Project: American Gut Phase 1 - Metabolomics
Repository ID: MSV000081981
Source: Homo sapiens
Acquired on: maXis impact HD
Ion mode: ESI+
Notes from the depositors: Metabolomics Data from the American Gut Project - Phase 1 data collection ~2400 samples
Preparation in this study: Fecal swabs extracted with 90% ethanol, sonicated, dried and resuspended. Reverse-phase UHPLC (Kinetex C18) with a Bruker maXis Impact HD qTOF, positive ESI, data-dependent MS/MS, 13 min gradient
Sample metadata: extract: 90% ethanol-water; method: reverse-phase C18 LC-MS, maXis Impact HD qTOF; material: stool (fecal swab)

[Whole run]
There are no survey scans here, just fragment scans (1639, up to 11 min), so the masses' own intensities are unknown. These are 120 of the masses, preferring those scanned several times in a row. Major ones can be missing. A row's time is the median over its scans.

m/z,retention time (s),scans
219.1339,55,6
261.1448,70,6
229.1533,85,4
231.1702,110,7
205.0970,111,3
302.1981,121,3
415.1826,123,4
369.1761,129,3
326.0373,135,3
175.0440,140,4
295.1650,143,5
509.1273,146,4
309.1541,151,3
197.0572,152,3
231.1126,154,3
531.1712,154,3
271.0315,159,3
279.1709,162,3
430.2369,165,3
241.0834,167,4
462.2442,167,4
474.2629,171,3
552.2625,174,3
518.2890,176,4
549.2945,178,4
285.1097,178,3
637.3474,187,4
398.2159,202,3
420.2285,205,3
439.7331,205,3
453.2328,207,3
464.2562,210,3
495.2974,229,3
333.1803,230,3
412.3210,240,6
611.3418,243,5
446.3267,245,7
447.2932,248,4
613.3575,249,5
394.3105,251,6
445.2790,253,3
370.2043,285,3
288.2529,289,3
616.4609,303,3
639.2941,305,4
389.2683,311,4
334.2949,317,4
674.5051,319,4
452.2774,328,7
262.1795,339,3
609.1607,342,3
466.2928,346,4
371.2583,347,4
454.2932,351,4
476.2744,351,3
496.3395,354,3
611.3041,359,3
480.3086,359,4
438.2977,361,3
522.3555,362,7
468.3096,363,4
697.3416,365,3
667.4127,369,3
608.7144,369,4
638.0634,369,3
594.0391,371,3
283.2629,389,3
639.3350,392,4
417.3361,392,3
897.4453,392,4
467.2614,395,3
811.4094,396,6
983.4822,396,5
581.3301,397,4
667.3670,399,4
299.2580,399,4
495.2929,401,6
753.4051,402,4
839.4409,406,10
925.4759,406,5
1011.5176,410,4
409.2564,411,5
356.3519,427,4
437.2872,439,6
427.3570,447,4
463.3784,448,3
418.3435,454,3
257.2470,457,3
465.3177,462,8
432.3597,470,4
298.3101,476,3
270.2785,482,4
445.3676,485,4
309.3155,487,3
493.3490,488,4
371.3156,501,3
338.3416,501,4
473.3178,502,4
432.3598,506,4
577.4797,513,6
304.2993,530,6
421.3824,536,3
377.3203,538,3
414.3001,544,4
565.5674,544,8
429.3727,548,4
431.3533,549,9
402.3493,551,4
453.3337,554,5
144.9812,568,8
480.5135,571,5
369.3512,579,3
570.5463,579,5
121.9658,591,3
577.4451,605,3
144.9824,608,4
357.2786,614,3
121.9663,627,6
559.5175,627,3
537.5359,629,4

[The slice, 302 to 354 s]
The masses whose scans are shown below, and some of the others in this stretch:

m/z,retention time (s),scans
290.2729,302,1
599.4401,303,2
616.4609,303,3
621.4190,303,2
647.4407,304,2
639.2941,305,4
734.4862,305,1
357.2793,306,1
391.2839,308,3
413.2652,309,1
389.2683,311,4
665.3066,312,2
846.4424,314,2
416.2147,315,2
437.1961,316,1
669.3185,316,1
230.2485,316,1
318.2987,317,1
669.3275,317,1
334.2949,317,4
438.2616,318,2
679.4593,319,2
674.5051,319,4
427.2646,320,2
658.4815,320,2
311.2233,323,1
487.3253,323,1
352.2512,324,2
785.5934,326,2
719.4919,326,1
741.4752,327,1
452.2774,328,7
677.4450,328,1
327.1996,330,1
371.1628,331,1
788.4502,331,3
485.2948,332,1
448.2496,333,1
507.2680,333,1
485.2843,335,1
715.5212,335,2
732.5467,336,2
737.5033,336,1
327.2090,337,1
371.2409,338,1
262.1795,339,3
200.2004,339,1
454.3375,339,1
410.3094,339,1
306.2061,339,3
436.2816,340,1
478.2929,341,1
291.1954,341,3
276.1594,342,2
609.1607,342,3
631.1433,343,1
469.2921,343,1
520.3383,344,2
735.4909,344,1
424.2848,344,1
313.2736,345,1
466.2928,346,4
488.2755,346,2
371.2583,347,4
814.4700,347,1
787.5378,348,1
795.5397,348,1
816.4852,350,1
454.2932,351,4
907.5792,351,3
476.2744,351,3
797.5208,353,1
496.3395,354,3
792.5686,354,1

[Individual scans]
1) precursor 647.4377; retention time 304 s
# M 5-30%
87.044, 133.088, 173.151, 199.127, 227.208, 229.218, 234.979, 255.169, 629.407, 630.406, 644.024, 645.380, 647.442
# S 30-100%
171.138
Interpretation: Low-mass fragments fit 87.044 C4H7O2+. No confident formula. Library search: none.

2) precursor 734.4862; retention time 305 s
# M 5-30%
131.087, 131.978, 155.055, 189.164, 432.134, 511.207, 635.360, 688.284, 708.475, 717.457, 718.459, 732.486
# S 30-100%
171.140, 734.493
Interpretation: Mass differences fit NH3 to 717.457. No confident formula. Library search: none.

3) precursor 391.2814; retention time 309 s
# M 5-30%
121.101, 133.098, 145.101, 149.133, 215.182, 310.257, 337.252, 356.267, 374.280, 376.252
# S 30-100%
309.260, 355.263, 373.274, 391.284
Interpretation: Low-mass fragments fit 121.101 C9H13+. No confident formula. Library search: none.

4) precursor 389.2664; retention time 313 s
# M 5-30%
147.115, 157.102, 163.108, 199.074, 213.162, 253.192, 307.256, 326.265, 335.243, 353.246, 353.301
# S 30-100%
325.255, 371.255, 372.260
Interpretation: The ion is C24H37O4+. A better scan would help confirm this.

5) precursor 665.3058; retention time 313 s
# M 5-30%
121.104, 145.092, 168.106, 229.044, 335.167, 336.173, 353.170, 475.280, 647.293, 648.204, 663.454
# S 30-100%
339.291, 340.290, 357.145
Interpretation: Mass differences fit H2O to 647.293. No confident formula. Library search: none.

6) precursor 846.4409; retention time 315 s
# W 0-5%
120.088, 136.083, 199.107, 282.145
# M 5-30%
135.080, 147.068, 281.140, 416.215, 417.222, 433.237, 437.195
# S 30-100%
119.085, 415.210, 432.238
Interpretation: Low-mass fragments fit 135.080 C9H11O+, 119.085 C9H11+. No confident formula. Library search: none.

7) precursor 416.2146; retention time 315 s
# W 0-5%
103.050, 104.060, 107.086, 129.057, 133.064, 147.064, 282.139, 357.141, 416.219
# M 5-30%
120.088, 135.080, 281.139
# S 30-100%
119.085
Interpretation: Low-mass fragments fit 135.080 C9H11O+, 119.085 C9H11+. No confident formula. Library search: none.

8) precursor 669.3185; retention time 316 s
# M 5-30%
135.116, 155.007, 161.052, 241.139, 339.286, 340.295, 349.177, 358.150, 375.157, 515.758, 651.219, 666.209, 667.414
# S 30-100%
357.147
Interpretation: Low-mass fragments fit 135.116 C10H15+. No confident formula. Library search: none.

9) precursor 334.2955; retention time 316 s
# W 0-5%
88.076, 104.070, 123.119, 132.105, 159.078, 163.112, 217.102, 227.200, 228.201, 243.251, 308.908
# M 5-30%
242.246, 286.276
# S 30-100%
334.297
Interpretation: Low-mass fragments fit 104.070 C4H10NO2+. No confident formula. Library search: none.

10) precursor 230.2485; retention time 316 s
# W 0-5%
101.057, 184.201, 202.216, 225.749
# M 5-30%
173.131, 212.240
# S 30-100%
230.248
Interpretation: Best ion formula, uncertain: C14H32NO+. A better scan would help confirm this.

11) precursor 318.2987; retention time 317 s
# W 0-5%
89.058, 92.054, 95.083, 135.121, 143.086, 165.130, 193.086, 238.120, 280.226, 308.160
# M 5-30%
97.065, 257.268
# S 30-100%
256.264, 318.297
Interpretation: The ion is C18H40NO3+. A better scan would help confirm this.

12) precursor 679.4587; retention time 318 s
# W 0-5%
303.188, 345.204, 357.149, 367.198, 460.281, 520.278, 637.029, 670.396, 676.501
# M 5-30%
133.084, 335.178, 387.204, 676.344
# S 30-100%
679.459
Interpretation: Best ion formula, uncertain: C33H68NaO12+. This ion alone may not settle the call.

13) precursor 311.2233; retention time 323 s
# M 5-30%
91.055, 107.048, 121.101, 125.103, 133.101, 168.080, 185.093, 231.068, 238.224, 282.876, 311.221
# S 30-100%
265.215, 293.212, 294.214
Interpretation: Mass differences fit H2O to 293.212. Low-mass fragments fit 133.101 C10H13+, 121.101 C9H13+. No confident formula. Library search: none.

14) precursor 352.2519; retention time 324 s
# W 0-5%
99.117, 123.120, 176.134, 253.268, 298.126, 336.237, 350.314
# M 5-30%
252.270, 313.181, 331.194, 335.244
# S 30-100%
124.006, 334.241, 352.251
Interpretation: Ion C17H38NO4S+, likely [M+H]+ of C17H37NO4S; structure open. Likely class: Organic sulfonic acids and derivatives.
Structure candidates for C17H37NO4S [M+H]+, most likely first:
  Capnine, CC(C)CCCCCCCCCCCC(O)C(N)CS(=O)(=O)O (0.38)
  something else (0.62)
Annotated peaks:
  m/z 99.117 C7H15+
  m/z 124.006 C2H6NO3S+
  m/z 334.241 C17H36NO3S+ (H2O lost)
  m/z 352.251 C17H38NO4S+ precursor

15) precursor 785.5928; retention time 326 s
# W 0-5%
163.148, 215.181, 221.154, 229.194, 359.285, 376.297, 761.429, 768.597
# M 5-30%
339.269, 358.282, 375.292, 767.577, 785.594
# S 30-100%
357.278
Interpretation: The ion is C48H81O8+. A better scan would help confirm this.
Annotated peaks:
  m/z 357.278 C24H37O2+
  m/z 767.577 C48H79O7+ (H2O lost)
  m/z 785.594 C48H81O8+ precursor

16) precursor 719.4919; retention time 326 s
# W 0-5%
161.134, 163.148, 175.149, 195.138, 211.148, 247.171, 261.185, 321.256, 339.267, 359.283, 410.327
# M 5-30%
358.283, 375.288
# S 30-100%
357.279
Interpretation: Best ion formula, uncertain: C36H72NaO12+. This ion alone may not settle the call.
Annotated peaks:
  m/z 357.279 C24H37O2+
  m/z 375.288 C24H39O3+

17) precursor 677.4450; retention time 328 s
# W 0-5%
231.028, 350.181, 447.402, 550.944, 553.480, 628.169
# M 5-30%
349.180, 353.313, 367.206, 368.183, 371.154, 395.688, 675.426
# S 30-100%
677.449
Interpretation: No confident formula. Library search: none.

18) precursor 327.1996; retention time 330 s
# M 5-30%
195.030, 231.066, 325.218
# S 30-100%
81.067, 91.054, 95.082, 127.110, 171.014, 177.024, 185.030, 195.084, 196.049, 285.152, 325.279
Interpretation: Mass differences fit C3H6 to 285.152. Low-mass fragments fit 91.054 C7H7+. Often a marker: 91.054 (benzyl or tropylium); isomers are possible. No confident formula. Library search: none.

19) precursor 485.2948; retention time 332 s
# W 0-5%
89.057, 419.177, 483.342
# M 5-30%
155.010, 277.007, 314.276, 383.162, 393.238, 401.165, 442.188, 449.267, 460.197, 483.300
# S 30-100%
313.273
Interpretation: Best ion formula, uncertain: C26H45O6S+. A better scan would help confirm this.
Annotated peaks:
  m/z 313.273 C19H37O3+

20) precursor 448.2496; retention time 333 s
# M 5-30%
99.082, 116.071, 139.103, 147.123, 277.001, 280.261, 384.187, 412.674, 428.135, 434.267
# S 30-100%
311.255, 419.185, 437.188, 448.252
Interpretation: Low-mass fragments fit 147.123 C5H15N4O+, 116.071 C5H10NO2+. No confident formula. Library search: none.

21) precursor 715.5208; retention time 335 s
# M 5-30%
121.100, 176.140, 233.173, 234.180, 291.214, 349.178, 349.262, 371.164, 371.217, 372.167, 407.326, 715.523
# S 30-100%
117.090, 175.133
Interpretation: Likely PPG (12), CC(O)COC(C)COC(C)COC(C)COC(C)COC(C)COC(C)COC(C)COC(C)COC(C)COC(C)COC(C)CO (C36H74O13, [M+H]+). Likely class: Organooxygen compounds.
Structure candidates for C36H74O13 [M+H]+, most likely first:
  PPG (12), CC(O)COC(C)COC(C)COC(C)COC(C)COC(C)COC(C)COC(C)COC(C)COC(C)COC(C)COC(C)CO (0.83)
  something else (0.17)
Annotated peaks:
  m/z 117.090 C6H13O2+
  m/z 121.100 C9H13+
  m/z 175.133 C9H19O3+
  m/z 233.173 C12H25O4+
  m/z 291.214 C15H31O5+
  m/z 715.523 C36H75O13+ precursor

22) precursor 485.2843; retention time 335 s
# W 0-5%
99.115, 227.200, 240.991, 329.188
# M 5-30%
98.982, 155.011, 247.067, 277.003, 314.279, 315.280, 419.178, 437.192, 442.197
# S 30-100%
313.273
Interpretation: Probably LPG 16:0, C22H45O9P, as [M+H]+.
Annotated peaks:
  m/z 155.011 C3H8O5P+
  m/z 227.200 C14H27O2+
  m/z 313.273 C19H37O3+

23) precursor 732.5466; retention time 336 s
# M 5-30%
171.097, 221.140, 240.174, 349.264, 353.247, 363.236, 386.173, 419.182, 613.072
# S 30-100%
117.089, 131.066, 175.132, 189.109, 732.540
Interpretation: Best ion formula, uncertain: C36H78NO13+. A better scan would help confirm this. Some main peaks are unassigned, so the spectrum may be mixed.

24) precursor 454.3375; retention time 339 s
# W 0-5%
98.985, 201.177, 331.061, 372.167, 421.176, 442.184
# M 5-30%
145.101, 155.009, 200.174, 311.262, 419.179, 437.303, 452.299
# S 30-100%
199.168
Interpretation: Likely CCCCCCCCCC(=O)OCCOCCOCCOCCOCCOCCO (C22H44O8, [M+NH4]+). Likely class: Fatty Acyls. A better scan would help confirm this.
Structure candidates for C22H44O8 [M+NH4]+, most likely first:
  CCCCCCCCCC(=O)OCCOCCOCCOCCOCCOCCO (0.72)
  something else (0.28)
Annotated peaks:
  m/z 145.101 C11H13+
  m/z 199.168 C12H23O2+ (*CCOC(=O)CCCCCCCCC)

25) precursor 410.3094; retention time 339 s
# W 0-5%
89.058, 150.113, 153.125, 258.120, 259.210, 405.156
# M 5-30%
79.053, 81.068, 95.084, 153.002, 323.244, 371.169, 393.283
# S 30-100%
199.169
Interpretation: Ion C20H44NO7+, likely [M+NH4]+ of C20H40O7; structure open. A better scan would help confirm this.
Structure candidates for C20H40O7 [M+NH4]+, most likely first:
  CCCCCCCCCC(=O)OCCOCCOCCOCCOCCO (0.33)
  something else (0.67)
Annotated peaks:
  m/z 79.053 C6H7+
  m/z 95.084 C7H11+
  m/z 150.113 C6H16NO3+
  m/z 199.169 C12H23O2+
  m/z 393.283 C20H41O7+ (NH3 lost)

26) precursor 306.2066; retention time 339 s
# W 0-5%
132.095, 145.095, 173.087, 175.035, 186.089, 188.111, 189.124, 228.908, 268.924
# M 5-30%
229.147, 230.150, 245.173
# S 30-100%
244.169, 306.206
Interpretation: Ion C18H28NO3+, likely [M+H]+ of C18H27NO3; structure open. A better scan would help confirm this.
Structure candidates for C18H27NO3 [M+H]+, most likely first:
  Droxypropine, CCC(=O)C1(c2ccccc2)CCN(CCOCCO)CC1 (0.38)
  something else (0.62)
Annotated peaks:
  m/z 244.169 C16H22NO+ (C2H6O2 lost)
  m/z 306.206 C18H28NO3+ precursor

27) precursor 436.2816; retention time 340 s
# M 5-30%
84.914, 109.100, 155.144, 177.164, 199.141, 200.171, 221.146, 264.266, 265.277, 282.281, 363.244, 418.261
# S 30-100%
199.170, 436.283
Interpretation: Best ion formula, uncertain: C21H43NO6P+. A better scan would help confirm this.

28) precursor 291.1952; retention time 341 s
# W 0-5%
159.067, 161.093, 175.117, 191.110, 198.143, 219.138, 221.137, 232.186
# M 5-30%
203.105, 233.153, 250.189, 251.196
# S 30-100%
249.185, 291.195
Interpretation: The ion is C18H27O3+. A better scan would help confirm this.

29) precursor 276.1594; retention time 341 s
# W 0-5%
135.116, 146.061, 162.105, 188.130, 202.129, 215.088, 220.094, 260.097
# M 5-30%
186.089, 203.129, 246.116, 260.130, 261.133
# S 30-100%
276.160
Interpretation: The ion is C16H22NO3+. A better scan would help confirm this.

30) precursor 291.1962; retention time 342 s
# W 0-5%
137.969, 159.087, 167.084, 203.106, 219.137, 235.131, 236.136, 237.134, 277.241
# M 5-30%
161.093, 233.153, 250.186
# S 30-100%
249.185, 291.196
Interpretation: The ion is C18H27O3+. A better scan would help confirm this.

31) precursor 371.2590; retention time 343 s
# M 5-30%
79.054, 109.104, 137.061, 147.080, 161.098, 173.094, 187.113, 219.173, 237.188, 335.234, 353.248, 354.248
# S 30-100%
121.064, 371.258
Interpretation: The ion is C24H35O3+. A better scan would help confirm this.
Annotated peaks:
  m/z 79.054 C6H7+
  m/z 121.064 C8H9O+
  m/z 147.080 C10H11O+
  m/z 219.173 C15H23O+
  m/z 371.258 C24H35O3+ precursor

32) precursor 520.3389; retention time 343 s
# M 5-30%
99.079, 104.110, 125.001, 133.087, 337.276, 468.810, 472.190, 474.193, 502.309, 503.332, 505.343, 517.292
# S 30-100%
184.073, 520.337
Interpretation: Tentatively the lipid LPC 18:2 (C26H50NO7P, [M+H]+).
Annotated peaks:
  m/z 184.073 C5H15NO4P+
  m/z 520.337 C26H51NO7P+ precursor

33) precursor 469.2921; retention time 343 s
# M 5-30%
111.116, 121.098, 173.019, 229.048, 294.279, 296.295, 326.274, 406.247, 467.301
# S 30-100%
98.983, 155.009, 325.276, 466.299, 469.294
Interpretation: Tentatively the lipid LPG O-16:1 (C22H45O8P, [M+H]+).

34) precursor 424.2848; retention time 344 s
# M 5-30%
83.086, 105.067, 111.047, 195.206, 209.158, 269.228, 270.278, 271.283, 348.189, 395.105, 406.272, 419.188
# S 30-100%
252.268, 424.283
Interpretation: Best ion formula, uncertain: C27H38NO3+.

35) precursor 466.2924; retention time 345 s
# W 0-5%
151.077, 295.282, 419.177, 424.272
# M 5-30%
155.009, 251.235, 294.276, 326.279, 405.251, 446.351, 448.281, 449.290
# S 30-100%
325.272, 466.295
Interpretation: lysophosphatidylethanolamine; LPE 17:1; C22H44NO7P; [M+H]+. The chain is known only by its carbons and double bonds.
Annotated peaks:
  m/z 251.235 C17H31O+
  m/z 325.272 C20H37O3+
  m/z 448.281 C22H43NO6P+ (H2O lost)
  m/z 466.295 C22H45NO7P+ precursor

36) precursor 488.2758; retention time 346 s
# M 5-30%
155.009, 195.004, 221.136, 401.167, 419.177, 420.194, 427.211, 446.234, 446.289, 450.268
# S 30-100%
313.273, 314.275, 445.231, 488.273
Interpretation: Appears at about the same time as scan 35, and the two masses fit one molecule, C22H44NO7P, as [M+H]+ there and [M+Na]+ here. Tentatively the lipid LPE 17:1 (C22H44NO7P, [M+Na]+). This ion alone may not settle the call.
Annotated peaks:
  m/z 313.273 C19H37O3+
  m/z 401.167 C17H31NaO7P+ (C5H13N lost)
  m/z 445.231 C20H39NaO7P+ (C2H5N lost)
  m/z 488.273 C22H44NNaO7P+ precursor

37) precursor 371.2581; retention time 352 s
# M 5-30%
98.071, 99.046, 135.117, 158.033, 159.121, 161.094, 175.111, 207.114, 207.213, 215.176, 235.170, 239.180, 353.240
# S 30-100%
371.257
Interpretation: Best ion formula, uncertain: C24H35O3+.

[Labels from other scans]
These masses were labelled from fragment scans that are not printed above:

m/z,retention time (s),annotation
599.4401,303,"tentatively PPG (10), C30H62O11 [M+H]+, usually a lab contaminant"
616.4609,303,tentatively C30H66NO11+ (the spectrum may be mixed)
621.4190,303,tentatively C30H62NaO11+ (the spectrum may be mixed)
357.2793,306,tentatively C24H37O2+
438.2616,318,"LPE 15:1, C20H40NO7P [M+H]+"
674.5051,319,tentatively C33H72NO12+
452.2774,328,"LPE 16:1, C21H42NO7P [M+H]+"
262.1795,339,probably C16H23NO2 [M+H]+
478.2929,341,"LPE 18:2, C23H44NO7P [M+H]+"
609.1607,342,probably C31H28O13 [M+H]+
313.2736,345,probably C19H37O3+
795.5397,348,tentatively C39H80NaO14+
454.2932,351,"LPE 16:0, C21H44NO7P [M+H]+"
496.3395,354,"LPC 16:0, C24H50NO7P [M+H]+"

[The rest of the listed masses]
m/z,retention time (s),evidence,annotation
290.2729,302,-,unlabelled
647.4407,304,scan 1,unlabelled
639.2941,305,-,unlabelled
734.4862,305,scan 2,unlabelled
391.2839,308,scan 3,unlabelled
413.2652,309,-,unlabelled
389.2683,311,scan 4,probably C24H37O4+
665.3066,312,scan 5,unlabelled
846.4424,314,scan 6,unlabelled
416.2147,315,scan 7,unlabelled
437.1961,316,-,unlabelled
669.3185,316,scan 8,unlabelled
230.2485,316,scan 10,tentatively C14H32NO+
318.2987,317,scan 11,probably C18H40NO3+
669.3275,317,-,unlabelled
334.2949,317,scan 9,unlabelled
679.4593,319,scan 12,tentatively C33H68NaO12+
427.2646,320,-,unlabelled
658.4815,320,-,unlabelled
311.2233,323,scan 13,unlabelled
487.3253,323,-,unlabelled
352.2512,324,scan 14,probably C17H37NO4S [M+H]+
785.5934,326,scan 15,probably C48H81O8+
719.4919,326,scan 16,tentatively C36H72NaO12+
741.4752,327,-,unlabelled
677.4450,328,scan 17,unlabelled
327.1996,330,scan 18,unlabelled
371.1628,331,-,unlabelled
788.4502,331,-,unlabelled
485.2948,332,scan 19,tentatively C26H45O6S+
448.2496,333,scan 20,unlabelled
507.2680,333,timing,probably [M+Na]+ of the molecule that gives 485.2843 (likely LPG 16:0)
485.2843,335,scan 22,"likely LPG 16:0, C22H45O9P [M+H]+"
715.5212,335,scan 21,"likely PPG (12), C36H74O13 [M+H]+, usually a lab contaminant"
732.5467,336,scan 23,tentatively C36H78NO13+ (the spectrum may be mixed)
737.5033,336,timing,"probably [M+Na]+ of the molecule that gives 715.5212 (likely PPG (12)), usually a lab contaminant"
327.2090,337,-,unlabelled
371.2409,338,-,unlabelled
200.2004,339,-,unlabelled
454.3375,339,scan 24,"likely CCCCCCCCCC(=O)OCCOCCOCCOCCOCCOCCO, C22H44O8 [M+NH4]+, usually a lab contaminant"
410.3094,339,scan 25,probably C20H40O7 [M+NH4]+
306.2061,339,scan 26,probably C18H27NO3 [M+H]+
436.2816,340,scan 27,tentatively C21H43NO6P+
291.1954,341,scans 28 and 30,probably C18H27O3+
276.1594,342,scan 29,probably C16H22NO3+
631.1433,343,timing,probably [M+Na]+ of the molecule that gives 609.1607 (C31H28O13)
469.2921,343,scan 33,"tentatively LPG O-16:1, C22H45O8P [M+H]+"
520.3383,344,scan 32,"tentatively LPC 18:2, C26H50NO7P [M+H]+"
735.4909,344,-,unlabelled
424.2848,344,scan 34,tentatively C27H38NO3+
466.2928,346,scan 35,"LPE 17:1, C22H44NO7P [M+H]+"
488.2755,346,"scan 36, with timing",probably [M+Na]+ of the molecule that gives 466.2928 (LPE 17:1)
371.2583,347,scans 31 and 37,probably C24H35O3+
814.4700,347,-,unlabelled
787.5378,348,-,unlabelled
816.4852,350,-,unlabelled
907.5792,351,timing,probably [2M+H]+ of the molecule that gives 454.2932 (LPE 16:0)
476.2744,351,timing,probably [M+Na]+ of the molecule that gives 454.2932 (LPE 16:0)
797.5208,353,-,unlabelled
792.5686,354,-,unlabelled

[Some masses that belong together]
- At 335 s, 2 masses probably come from one molecule, likely LPG 16:0 (C22H45O9P): 485.2843 [M+H]+ and 507.2680 [M+Na]+.
- At 335 s, 2 masses probably come from one molecule, likely PPG (12) (C36H74O13), usually a lab contaminant: 715.5212 [M+H]+ and 737.5033 [M+Na]+.
- At 342 s, 2 masses probably come from one molecule, C31H28O13: 609.1607 [M+H]+ and 631.1433 [M+Na]+.
- At 346 s, 2 masses probably come from one molecule, LPE 17:1 (C22H44NO7P): 466.2928 [M+H]+ and 488.2755 [M+Na]+.
- At 351 s, 3 masses probably come from one molecule, LPE 16:0 (C21H44NO7P): 454.2932 [M+H]+, 476.2744 [M+Na]+ and 907.5792 [2M+H]+.